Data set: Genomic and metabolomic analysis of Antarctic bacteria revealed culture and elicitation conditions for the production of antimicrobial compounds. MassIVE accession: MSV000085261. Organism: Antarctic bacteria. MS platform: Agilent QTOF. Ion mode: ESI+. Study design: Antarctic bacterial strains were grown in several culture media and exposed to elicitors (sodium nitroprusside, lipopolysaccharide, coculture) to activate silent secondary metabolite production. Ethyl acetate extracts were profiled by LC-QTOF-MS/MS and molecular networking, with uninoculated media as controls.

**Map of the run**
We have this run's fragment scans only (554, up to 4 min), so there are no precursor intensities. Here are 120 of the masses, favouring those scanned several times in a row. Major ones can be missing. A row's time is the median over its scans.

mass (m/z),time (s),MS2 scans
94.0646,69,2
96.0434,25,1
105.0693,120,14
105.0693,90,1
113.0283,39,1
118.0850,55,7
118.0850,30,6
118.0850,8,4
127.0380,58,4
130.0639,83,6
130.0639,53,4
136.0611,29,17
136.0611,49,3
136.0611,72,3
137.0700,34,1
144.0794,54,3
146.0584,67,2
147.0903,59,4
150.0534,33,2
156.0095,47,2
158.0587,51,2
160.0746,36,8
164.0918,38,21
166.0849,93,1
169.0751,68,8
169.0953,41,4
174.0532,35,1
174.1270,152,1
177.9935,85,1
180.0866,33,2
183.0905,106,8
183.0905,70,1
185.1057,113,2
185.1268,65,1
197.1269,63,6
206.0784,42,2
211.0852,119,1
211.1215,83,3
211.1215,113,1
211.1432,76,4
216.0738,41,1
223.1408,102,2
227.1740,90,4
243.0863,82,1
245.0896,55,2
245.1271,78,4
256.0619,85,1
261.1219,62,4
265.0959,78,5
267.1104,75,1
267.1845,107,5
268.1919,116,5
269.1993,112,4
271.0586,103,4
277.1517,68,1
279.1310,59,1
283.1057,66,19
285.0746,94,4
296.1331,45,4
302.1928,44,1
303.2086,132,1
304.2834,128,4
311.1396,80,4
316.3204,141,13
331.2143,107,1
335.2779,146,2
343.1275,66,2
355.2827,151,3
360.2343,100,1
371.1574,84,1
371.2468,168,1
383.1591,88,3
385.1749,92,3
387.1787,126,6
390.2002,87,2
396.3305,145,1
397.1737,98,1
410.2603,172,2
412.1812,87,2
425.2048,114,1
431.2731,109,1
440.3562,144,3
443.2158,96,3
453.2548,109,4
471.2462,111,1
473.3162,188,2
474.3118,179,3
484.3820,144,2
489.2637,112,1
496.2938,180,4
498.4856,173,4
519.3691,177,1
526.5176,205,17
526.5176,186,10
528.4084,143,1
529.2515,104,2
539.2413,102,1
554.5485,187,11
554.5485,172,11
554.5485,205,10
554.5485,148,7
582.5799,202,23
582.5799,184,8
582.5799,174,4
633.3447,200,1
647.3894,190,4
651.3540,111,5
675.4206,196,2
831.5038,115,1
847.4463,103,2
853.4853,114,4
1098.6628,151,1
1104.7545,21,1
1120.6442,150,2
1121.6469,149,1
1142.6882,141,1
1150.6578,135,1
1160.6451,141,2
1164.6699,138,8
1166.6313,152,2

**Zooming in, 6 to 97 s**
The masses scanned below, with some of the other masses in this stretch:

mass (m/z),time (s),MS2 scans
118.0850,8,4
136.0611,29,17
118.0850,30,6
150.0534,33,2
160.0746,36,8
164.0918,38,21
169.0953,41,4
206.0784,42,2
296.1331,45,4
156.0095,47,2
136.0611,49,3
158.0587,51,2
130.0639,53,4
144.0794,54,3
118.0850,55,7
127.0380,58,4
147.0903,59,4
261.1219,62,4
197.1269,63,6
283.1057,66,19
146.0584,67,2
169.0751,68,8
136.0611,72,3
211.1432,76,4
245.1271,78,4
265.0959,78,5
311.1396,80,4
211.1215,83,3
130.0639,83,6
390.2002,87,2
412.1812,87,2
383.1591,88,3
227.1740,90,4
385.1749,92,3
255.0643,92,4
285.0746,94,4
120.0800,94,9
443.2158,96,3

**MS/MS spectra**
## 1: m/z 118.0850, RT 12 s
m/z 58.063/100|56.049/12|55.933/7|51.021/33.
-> Composition C5H12NO2+; not identified further.
Fragment ions:
  m/z 58.063 C3H8N+
  m/z 56.049 C3H6N+
  m/z 51.021 C4H3+

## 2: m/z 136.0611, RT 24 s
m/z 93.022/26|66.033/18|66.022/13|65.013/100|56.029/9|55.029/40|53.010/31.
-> Composition C5H6N5+; not identified further.
Fragment ions:
  m/z 65.013 C3HN2+
  m/z 55.029 C2H3N2+

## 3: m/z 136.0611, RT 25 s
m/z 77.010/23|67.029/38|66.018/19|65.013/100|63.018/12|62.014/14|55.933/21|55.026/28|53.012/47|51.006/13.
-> Composition C5H6N5+; not identified further.
Fragment ions:
  m/z 67.029 C3H3N2+
  m/z 65.013 C3HN2+
  m/z 53.012 C2HN2+

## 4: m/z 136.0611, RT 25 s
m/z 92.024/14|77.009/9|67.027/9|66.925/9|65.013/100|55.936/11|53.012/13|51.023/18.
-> Composition C5H6N5+; not identified further.
Fragment ions:
  m/z 92.024 C4H2N3+
  m/z 65.013 C3HN2+
  m/z 53.012 C2HN2+

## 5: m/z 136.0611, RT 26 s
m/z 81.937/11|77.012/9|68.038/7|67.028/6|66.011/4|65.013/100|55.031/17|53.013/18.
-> Composition C5H6N5+; not identified further.
Fragment ions:
  m/z 77.012 C4HN2+
  m/z 67.028 C3H3N2+
  m/z 65.013 C3HN2+
  m/z 53.013 C2HN2+

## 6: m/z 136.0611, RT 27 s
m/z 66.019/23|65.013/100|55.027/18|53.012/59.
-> Composition C5H6N5+; not identified further.
Fragment ions:
  m/z 65.013 C3HN2+
  m/z 53.012 C2HN2+

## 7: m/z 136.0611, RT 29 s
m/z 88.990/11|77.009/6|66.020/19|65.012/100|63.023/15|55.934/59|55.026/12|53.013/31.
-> Composition C5H6N5+; not identified further.
Fragment ions:
  m/z 65.012 C3HN2+
  m/z 53.013 C2HN2+

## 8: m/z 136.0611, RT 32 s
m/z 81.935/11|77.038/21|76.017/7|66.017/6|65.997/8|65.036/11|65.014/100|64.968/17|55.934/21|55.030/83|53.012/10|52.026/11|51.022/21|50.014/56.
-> Composition C5H6N5+; not identified further.
Fragment ions:
  m/z 65.014 C3HN2+
  m/z 55.030 C2H3N2+
  m/z 53.012 C2HN2+

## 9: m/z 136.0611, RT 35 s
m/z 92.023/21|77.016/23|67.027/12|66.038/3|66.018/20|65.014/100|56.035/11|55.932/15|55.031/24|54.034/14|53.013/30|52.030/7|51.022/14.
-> C5H5N5, [M+H]+: Adenine or an isomer (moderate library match). n1cnc(N)c2nc[nH]c12.
Fragment ions:
  m/z 92.023 C4H2N3+
  m/z 67.027 C3H3N2+
  m/z 65.014 C3HN2+
  m/z 53.013 C2HN2+

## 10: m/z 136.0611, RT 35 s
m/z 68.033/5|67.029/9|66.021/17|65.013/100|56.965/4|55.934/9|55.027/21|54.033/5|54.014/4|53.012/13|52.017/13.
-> Composition C5H6N5+; not identified further.
Fragment ions:
  m/z 67.029 C3H3N2+
  m/z 65.013 C3HN2+
  m/z 55.027 C2H3N2+
  m/z 54.033 C3H4N+
  m/z 53.012 C2HN2+
  m/z 52.017 C3H2N+

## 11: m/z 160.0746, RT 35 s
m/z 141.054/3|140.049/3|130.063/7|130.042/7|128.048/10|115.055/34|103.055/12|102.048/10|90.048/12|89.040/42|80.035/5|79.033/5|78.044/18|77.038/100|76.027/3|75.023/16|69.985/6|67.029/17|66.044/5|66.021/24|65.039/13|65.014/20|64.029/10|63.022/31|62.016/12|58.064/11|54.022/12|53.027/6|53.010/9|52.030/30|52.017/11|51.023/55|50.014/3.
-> Likely formula C10H9NO ([M+H]+, ion C10H10NO+).
Fragment ions:
  m/z 130.063 C9H8N+
  m/z 128.048 C9H6N+
  m/z 115.055 C9H7+
  m/z 103.055 C8H7+
  m/z 89.040 C7H5+
  m/z 77.038 C6H5+
  m/z 65.039 C5H5+
  m/z 63.022 C5H3+
  m/z 52.017 C3H2N+
  m/z 51.023 C4H3+

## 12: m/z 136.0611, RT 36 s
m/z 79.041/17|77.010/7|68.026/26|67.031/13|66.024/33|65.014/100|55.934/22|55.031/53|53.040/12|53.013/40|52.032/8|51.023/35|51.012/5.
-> Composition C5H6N5+; not identified further.
Fragment ions:
  m/z 65.014 C3HN2+
  m/z 53.013 C2HN2+

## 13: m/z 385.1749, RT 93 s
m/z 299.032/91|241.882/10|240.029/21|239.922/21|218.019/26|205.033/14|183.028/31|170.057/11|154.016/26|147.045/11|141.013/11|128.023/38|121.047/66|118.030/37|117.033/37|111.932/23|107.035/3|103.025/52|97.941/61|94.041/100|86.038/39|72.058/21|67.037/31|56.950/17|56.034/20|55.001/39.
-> Best ion formula, uncertain: C21H25N2O5+. Another ion of the same compound would help confirm this. Much of the strong signal is not assigned to this ion.

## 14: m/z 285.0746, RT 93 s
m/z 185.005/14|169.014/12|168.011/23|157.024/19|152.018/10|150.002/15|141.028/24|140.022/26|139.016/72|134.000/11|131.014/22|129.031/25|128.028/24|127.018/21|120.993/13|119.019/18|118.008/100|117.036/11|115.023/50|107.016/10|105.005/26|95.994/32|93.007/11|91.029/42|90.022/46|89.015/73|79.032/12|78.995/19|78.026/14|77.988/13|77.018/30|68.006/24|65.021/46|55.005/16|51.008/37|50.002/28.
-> Composition C16H13O5+; not identified further. A better scan would help confirm this. Much of the strong signal is not assigned to this ion.

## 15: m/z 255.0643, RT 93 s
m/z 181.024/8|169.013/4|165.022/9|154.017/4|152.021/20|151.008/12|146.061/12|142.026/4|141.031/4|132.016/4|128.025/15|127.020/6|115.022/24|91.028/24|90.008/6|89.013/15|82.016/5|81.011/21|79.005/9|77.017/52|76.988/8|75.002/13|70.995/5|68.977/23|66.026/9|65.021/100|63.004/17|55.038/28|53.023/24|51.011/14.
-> Composition C15H11O4+; not identified further. A better scan would help confirm this. Much of the strong signal is not assigned to this ion.

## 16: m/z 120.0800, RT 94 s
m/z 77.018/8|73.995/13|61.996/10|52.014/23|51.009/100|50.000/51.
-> Best ion formula, uncertain: C8H10N+. A better scan would help confirm this.

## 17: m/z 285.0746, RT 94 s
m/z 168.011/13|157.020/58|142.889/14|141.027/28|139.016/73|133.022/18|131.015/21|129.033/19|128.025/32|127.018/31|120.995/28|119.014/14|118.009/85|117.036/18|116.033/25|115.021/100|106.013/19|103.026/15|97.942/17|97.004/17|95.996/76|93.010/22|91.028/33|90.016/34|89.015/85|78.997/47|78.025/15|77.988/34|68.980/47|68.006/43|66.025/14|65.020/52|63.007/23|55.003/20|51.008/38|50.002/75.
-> Composition C16H13O5+; not identified further. A better scan would help confirm this. Much of the strong signal is not assigned to this ion.

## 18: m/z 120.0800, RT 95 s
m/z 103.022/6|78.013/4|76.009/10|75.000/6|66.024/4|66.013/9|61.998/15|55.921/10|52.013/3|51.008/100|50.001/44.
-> Best ion formula, uncertain: C8H10N+. A better scan would help confirm this. Much of the strong signal is not assigned to this ion.

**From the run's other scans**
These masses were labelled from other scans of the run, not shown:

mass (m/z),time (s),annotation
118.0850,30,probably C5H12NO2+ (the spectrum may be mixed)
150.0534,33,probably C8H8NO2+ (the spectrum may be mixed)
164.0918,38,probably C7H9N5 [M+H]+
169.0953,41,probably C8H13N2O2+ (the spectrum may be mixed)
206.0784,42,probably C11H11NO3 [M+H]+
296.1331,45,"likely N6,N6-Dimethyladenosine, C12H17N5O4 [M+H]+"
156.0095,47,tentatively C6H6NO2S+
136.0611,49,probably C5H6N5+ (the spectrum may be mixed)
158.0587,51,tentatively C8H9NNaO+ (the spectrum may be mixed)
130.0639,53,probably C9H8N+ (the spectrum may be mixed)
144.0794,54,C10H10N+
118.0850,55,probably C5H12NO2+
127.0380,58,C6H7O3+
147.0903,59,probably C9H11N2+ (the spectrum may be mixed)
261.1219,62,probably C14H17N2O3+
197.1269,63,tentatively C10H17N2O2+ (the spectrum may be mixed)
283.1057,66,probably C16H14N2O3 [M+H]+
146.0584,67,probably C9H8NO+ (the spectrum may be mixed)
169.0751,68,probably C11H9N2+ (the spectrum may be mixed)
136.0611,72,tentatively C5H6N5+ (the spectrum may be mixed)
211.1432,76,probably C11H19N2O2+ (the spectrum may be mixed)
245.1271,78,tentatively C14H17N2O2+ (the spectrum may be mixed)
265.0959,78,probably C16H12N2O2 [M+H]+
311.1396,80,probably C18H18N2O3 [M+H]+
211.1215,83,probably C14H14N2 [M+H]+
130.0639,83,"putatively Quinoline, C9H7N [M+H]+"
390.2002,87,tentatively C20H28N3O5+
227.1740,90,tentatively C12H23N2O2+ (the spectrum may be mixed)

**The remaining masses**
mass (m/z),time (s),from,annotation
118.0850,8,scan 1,C5H12NO2+
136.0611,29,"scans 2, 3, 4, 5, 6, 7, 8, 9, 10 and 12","tentatively Adenine or an isomer, C5H5N5 [M+H]+"
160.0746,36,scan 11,probably C10H9NO [M+H]+
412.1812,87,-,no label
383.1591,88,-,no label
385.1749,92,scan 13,tentatively C21H25N2O5+ (the spectrum may be mixed)
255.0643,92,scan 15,probably C15H11O4+ (the spectrum may be mixed)
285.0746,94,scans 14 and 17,probably C16H13O5+ (the spectrum may be mixed)
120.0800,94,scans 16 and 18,tentatively C8H10N+
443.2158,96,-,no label